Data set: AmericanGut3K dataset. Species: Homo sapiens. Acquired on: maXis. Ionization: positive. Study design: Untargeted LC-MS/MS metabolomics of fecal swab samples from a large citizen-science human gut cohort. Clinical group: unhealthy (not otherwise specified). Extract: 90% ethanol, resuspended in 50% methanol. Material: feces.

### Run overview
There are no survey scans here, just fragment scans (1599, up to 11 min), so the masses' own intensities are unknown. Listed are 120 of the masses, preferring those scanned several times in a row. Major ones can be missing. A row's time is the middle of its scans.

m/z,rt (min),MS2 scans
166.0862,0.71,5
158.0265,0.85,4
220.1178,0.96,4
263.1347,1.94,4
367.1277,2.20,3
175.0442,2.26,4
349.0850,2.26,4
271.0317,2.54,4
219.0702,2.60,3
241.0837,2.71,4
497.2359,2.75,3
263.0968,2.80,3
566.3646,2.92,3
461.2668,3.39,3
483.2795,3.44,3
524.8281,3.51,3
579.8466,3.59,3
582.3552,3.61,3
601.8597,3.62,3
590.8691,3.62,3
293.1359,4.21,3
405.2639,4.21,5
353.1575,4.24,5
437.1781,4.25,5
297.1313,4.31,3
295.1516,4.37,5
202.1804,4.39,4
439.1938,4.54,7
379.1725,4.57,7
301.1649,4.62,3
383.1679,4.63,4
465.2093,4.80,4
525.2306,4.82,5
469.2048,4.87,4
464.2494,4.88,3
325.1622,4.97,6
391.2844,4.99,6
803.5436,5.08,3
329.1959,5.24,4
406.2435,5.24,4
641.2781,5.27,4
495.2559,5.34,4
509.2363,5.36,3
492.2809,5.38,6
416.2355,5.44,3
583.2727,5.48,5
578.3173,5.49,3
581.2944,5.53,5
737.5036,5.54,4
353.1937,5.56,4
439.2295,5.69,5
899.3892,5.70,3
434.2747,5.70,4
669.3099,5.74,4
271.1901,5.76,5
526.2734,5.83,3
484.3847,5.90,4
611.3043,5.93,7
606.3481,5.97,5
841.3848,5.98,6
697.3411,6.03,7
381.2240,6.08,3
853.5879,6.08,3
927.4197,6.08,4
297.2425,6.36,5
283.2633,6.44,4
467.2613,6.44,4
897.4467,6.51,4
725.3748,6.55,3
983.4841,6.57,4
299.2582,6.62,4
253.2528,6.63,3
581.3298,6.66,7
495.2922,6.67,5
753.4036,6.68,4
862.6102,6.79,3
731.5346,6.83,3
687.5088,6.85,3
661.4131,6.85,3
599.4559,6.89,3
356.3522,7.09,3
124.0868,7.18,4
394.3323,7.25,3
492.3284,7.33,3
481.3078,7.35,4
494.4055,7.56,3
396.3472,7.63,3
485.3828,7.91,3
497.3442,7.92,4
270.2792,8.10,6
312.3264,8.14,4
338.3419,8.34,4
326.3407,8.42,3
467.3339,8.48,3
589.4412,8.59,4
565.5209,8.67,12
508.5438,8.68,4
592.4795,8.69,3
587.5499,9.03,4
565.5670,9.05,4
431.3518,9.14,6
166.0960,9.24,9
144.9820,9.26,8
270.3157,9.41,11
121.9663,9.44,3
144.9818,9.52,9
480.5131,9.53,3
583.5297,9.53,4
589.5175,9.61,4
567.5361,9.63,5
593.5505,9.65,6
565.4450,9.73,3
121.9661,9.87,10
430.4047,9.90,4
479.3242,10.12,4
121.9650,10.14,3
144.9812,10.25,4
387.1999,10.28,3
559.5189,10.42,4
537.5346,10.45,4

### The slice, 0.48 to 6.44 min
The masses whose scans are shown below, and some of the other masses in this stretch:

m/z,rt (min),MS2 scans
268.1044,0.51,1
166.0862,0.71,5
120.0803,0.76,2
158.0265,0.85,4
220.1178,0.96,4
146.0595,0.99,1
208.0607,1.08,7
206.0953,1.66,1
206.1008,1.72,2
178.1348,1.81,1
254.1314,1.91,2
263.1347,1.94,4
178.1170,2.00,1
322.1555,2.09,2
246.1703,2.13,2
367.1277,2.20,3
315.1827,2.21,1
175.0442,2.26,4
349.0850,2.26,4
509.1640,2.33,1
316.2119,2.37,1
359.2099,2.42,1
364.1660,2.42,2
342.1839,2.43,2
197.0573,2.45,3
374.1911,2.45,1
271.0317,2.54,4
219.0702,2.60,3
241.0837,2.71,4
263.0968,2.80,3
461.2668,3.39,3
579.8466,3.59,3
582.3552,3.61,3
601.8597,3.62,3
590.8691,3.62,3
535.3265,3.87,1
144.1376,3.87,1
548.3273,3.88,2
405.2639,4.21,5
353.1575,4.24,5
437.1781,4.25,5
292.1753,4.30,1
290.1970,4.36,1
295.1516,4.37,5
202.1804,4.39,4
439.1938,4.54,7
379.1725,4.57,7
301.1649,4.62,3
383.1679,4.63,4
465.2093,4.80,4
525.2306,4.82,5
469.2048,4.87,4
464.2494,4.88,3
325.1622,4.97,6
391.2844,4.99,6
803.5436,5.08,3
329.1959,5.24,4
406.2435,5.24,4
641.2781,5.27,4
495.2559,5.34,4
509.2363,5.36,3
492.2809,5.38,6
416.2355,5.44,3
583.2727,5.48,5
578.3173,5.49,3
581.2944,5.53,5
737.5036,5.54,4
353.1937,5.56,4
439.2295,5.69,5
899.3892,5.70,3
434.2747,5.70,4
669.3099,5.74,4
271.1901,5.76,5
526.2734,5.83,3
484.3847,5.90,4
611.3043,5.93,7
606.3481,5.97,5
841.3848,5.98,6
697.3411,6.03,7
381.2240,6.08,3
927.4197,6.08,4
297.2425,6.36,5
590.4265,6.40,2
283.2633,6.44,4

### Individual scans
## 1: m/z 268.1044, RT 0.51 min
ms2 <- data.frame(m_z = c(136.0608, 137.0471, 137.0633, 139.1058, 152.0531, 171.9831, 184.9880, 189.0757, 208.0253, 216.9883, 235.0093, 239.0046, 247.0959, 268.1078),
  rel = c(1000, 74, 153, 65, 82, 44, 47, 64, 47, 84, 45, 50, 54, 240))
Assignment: C10H14N5O4+; most likely C10H13N5O4 as [M+H]+. No structure assigned. Likely class: Purine nucleosides. A better scan would help confirm this.
Peak assignments:
- 189.0757 = C9H9N4O+ (CH5NO3 lost)
Chance of each structure for C10H13N5O4 [M+H]+:
- 0.13 2'-Deoxyguanosine, N=c1nc(O)c2ncn(C3CC(O)C(CO)O3)c2[nH]1
- 0.87 something else

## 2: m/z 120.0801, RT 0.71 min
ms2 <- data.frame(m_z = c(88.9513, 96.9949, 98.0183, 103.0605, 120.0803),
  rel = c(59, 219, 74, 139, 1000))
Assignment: Tentative composition C8H10N+. A better scan would help confirm this.

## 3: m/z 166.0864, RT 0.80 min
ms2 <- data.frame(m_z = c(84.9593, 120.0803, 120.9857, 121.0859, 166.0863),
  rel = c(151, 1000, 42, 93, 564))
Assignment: [M+H]+ of C9H11NO2, probably Phenylalanine, NC(Cc1ccccc1)C(=O)O. Likely class: Carboxylic acids and derivatives. A better scan would help confirm this.
Peak assignments:
- 166.0863 = precursor
- 120.0803 = C8H10N+ phenylalanine immonium
Chance of each structure for C9H11NO2 [M+H]+:
- 0.81 Phenylalanine, NC(Cc1ccccc1)C(=O)O
- 0.19 something else

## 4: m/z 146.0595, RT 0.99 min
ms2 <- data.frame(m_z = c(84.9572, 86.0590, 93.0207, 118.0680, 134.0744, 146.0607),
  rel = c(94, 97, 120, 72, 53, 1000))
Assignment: Tentative composition C9H8NO+.

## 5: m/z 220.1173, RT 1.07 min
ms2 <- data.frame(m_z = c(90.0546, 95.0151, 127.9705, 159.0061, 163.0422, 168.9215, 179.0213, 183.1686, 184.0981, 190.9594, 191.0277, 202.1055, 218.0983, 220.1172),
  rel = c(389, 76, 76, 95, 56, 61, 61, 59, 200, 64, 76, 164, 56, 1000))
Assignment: C9H18NO5+; most likely C9H17NO5 as [M+H]+. No structure assigned.

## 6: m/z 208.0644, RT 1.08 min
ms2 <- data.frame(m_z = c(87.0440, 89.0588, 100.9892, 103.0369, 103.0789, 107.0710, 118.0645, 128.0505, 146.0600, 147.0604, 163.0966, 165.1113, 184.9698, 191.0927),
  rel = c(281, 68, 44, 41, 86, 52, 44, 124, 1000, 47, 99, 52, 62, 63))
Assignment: Tentative composition C7H14NO4S+. A better scan would help confirm this.

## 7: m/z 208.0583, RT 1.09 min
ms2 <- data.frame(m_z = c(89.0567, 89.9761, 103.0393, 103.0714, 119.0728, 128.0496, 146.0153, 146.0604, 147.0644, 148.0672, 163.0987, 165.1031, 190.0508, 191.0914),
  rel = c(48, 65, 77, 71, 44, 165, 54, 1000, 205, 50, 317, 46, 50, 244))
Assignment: Small ions: 103.0393 C4H7O3+.

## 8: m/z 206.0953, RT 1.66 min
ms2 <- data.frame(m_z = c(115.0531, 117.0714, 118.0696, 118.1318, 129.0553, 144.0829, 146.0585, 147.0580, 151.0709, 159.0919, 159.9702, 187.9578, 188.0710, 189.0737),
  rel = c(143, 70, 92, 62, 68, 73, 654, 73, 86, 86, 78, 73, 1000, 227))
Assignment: Unassigned.

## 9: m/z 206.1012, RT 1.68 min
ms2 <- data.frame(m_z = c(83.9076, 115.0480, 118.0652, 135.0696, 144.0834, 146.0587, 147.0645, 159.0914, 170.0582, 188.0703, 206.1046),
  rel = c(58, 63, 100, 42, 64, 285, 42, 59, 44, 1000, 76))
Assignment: [M+H]+ of C11H12N2O2; best candidate, uncertain: Tryptophan, NC(Cc1c[nH]c2ccccc12)C(=O)O. What was isolated is the M+1 isotope of that ion.

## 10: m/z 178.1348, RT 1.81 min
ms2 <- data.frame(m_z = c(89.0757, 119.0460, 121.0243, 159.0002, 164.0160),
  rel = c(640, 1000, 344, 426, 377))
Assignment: Tentative composition C10H16N3+. A better scan would help confirm this.

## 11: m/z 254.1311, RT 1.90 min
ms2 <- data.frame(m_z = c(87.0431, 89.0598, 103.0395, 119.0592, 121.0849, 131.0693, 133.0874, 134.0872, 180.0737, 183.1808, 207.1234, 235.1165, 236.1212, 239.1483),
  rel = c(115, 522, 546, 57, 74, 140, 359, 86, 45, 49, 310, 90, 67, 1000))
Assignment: Unknown.

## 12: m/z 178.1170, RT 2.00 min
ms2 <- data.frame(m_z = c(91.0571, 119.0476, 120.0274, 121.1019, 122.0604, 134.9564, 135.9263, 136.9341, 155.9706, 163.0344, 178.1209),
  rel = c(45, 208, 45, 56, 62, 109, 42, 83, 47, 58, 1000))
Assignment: No annotation.

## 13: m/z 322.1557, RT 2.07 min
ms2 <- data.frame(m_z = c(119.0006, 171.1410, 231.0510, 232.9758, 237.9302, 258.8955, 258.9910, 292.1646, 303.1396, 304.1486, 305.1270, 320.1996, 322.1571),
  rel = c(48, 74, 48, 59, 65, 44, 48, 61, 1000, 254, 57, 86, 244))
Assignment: Tentative composition C19H20N3O2+. A better scan would help confirm this.

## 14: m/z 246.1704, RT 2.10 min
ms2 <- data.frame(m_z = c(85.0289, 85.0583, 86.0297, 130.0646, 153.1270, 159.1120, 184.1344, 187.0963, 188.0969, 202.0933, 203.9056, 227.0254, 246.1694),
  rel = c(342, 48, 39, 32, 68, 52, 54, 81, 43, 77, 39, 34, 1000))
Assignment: Composition C12H24NO4+; not identified further.
Peak assignments:
- 246.1694 = precursor
- 187.0963 = C9H15O4+ (C3H9N lost)
- 153.1270 = C10H17O+ (C2H7NO3 lost)
- 130.0646 = C9H8N+
- 85.0289 = C4H5O2+

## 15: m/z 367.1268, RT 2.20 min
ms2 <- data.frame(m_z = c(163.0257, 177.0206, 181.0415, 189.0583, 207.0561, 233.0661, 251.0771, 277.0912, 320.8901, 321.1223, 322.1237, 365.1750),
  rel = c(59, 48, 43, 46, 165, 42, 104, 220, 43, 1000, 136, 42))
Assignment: C20H19N2O5+; most likely C20H18N2O5 as [M+H]+. No structure assigned. A better scan would help confirm this.
Peak assignments:
- 321.1223 = C19H17N2O3+ (CH2O2 lost)
- 251.0771 = C12H13NO5+•
- 207.0561 = C13H7N2O+

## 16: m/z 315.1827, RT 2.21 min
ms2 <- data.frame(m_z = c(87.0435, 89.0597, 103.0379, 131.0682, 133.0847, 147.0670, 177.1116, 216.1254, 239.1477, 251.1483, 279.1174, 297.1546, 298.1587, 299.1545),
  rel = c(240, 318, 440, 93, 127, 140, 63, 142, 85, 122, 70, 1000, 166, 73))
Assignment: Likely magnesium adduct ion: MgC15H31O3S+.

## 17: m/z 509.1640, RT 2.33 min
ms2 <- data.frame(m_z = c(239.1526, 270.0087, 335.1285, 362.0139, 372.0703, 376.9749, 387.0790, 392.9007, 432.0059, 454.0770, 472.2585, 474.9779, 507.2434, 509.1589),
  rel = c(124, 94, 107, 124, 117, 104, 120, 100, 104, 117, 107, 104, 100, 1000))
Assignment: Tentative composition C22H30NaO12+. A better scan would help confirm this.

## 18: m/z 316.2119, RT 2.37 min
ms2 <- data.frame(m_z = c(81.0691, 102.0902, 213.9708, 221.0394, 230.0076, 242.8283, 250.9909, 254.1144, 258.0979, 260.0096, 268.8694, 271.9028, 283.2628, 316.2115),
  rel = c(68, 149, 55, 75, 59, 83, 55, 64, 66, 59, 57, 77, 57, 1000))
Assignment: Composition C16H30NO5+; not identified further. A better scan would help confirm this.

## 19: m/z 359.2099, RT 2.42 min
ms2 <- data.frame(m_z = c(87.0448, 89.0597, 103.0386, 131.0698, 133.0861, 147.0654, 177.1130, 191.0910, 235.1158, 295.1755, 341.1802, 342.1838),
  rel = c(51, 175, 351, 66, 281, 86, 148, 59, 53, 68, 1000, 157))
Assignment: Likely magnesium adduct ion: MgC17H35O4S+.

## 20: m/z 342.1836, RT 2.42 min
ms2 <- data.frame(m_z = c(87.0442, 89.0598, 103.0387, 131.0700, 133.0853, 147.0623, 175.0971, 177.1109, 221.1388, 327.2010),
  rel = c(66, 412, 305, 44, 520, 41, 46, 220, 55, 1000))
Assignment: Likely magnesium adduct ion: MgC18H28N3S+.

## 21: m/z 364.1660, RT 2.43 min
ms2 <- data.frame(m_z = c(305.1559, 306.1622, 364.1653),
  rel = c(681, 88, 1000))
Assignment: Tentative composition C21H22N3O3+. A better scan would help confirm this.

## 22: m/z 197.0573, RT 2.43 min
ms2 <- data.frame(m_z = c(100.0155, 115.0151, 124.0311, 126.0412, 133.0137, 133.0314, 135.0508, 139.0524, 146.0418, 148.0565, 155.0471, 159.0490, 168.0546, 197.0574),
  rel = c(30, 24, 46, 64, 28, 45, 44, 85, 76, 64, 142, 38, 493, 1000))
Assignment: Tentative composition C11H10NaO2+. Another ion of the same compound would help confirm this.
Peak assignments:
- 197.0574 = precursor
- 168.0546 = C10H9NaO+•
- 155.0471 = C9H8NaO+ (C2H2O lost)
- 115.0151 = C6H4NaO+ (C5H6O lost)

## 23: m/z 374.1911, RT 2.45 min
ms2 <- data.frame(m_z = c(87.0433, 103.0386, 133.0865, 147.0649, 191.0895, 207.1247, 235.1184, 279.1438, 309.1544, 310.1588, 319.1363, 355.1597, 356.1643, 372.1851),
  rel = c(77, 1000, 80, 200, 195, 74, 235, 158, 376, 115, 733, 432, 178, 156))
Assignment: Small ions: 133.0865 C6H13O3+, 103.0386 C4H7O3+, 87.0433 C4H7O2+.

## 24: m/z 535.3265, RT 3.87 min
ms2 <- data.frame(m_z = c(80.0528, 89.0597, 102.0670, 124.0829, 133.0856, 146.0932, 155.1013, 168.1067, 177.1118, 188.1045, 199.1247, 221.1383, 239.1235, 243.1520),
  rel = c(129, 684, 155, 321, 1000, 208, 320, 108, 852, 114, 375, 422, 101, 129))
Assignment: Tentative composition C30H47O8+. A better scan would help confirm this.

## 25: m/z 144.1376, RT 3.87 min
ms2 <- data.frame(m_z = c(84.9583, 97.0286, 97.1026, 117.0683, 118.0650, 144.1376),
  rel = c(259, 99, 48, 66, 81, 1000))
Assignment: Tentative composition C8H18NO+.

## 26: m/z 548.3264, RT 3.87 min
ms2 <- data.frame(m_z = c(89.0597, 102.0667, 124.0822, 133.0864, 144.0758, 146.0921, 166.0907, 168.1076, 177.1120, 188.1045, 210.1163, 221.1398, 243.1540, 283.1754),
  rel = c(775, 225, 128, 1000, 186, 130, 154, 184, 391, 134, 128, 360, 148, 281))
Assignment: Tentative composition C23H50NO13+. A better scan would help confirm this.
Peak assignments:
- 283.1754 = C12H27O7+
- 221.1398 = C13H19NO2+•
- 177.1120 = C8H17O4+
- 133.0864 = C6H13O3+
- 89.0597 = C4H9O2+

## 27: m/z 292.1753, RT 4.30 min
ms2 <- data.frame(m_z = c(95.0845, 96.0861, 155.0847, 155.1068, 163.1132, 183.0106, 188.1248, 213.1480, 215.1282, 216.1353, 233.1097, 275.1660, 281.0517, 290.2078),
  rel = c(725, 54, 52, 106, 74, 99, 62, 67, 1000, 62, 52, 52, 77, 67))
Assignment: C13H26NO6+; most likely C13H22O6 as [M+NH4]+. No structure assigned. Likely class: Carboxylic acids and derivatives.
Peak assignments:
- 215.1282 = C11H19O4+ (C2H7NO2 lost)
- 213.1480 = C12H21O3+ (CH5NO3 lost)
- 155.1068 = C9H15O2+
- 155.0847 = C12H11+
- 95.0845 = C7H11+
Chance of each structure for C13H22O6 [M+NH4]+:
- 0.10 2,2-bis(acetyloxymethyl)pentyl acetate, CCCC(COC(C)=O)(COC(C)=O)COC(C)=O
- 0.09 CCCCC(OC(C)=O)C(COC(C)=O)OC(C)=O (in silico)
- 0.03 (3,5-diacetyloxy-2,4-dimethylpentyl) acetate, CC(=O)OCC(C)C(OC(C)=O)C(C)COC(C)=O
- 0.03 4,5-diacetyloxyheptan-3-yl acetate, CCC(OC(C)=O)C(OC(C)=O)C(CC)OC(C)=O
- 0.75 something else

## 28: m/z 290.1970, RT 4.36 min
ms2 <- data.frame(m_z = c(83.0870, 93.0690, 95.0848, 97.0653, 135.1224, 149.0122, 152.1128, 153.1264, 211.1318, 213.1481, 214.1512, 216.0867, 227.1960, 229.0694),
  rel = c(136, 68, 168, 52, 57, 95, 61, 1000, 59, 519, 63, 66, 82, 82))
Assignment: C14H28NO5+; most likely C14H24O5 as [M+NH4]+. No structure assigned.
Peak assignments:
- 213.1481 = C12H21O3+ (C2H7NO2 lost)
- 211.1318 = C12H19O3+
- 153.1264 = C10H17O+
- 97.0653 = C6H9O+
- 95.0848 = C7H11+
- 93.0690 = C7H9+

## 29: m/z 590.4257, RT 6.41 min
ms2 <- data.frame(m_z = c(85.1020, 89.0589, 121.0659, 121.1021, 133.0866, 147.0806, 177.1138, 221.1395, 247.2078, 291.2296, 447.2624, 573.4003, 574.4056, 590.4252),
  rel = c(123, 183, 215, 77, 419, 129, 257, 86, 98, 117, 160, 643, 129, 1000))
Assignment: Composition C31H60NO9+; not identified further.
Peak assignments:
- 590.4252 = precursor
- 573.4003 = C31H57O9+ (NH3 lost)
- 291.2296 = C19H31O2+
- 147.0806 = C10H11O+
- 85.1020 = C6H13+

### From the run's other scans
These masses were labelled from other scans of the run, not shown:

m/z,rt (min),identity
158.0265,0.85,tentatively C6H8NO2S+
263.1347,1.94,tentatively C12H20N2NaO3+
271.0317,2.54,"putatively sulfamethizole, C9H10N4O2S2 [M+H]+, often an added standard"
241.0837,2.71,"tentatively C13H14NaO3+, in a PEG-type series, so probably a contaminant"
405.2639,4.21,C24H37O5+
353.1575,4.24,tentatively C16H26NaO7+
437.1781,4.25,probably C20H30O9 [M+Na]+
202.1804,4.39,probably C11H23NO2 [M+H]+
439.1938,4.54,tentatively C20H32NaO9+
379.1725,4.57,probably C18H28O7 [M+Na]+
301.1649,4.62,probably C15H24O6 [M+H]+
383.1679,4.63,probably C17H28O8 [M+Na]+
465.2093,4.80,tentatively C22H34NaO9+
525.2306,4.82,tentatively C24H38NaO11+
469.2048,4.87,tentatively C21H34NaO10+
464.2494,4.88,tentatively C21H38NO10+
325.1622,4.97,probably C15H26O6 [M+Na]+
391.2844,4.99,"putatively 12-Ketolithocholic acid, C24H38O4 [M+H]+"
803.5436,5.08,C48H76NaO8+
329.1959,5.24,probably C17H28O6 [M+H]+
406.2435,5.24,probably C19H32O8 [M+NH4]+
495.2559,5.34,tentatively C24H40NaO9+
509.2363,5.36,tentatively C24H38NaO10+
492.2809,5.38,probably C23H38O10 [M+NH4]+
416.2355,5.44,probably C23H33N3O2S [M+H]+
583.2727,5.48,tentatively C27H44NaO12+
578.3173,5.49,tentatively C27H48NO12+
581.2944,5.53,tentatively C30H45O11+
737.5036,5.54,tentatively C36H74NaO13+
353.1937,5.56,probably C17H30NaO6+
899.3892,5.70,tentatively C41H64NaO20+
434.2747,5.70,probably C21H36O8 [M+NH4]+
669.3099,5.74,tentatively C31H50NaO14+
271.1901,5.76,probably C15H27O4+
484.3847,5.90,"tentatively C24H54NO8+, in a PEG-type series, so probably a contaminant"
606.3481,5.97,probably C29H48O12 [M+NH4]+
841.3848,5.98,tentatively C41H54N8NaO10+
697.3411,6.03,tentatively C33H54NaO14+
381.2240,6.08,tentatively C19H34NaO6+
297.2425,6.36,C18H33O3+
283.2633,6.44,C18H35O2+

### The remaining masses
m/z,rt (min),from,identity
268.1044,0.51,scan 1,probably C10H13N5O4 [M+H]+
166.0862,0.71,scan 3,"likely Phenylalanine, C9H11NO2 [M+H]+"
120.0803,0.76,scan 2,tentatively C8H10N+
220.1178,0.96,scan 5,probably C9H17NO5 [M+H]+
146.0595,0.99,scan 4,tentatively C9H8NO+
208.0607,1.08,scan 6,tentatively C7H14NO4S+
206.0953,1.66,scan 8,no label
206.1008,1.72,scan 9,perhaps an isotope peak of C11H13N2O2+
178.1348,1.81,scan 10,tentatively C10H16N3+
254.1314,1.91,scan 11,no label
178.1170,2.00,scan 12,no label
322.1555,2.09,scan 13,tentatively C19H20N3O2+
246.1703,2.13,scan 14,C12H24NO4+
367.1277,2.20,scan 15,probably C20H18N2O5 [M+H]+
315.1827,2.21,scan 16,"probably a magnesium adduct ion, in a PEG-type series, so probably a contaminant"
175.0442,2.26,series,"probably an ethoxylated polymer, in a series with steps of C2H4O"
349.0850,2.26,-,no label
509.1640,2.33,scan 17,tentatively C22H30NaO12+
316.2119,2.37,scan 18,probably C16H30NO5+
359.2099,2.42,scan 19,"probably a magnesium adduct ion, in a PEG-type series, so probably a contaminant"
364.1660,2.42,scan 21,tentatively C21H22N3O3+
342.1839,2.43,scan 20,"probably a magnesium adduct ion, in a PEG-type series, so probably a contaminant"
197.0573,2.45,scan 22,"tentatively C11H10NaO2+, in a PEG-type series, so probably a contaminant"
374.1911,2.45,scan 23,no label
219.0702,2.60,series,"probably an ethoxylated polymer, in a series with steps of C2H4O"
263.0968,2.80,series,"probably an ethoxylated polymer, in a series with steps of C2H4O"
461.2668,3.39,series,"probably an ethoxylated polymer, in a series with steps of C2H4O"
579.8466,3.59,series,"probably an ethoxylated polymer, in a series with steps of C2H4O"
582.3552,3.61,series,"probably an ethoxylated polymer, in a series with steps of C2H4O"
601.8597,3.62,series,"probably an ethoxylated polymer, in a series with steps of C2H4O"
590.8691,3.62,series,"probably an ethoxylated polymer, in a series with steps of C2H4O"
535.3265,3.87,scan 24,"tentatively C30H47O8+, in a PEG-type series, so probably a contaminant"
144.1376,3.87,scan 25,tentatively C8H18NO+
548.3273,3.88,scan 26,"tentatively C23H50NO13+, in a PEG-type series, so probably a contaminant"
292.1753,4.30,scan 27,probably C13H22O6 [M+NH4]+
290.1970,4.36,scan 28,probably C14H24O5 [M+NH4]+
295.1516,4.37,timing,probably [M+Na]+ of the molecule that gives 290.1970 (C14H24O5)
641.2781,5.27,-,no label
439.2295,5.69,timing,probably [M+Na]+ of the molecule that gives 434.2747 (C21H36O8)
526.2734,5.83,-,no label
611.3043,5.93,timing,probably [M+Na]+ of the molecule that gives 606.3481 (C29H48O12)
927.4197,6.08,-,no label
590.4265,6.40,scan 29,"C31H60NO9+, in a PEG-type series, so probably a contaminant"

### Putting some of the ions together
- At 4.36 min, 2 masses probably come from one molecule, C14H24O5: 290.1970 [M+NH4]+ and 295.1516 [M+Na]+.
- At 5.70 min, 2 masses probably come from one molecule, C21H36O8: 434.2747 [M+NH4]+ and 439.2295 [M+Na]+.
- At 5.97 min, 2 masses probably come from one molecule, C29H48O12: 606.3481 [M+NH4]+ and 611.3043 [M+Na]+.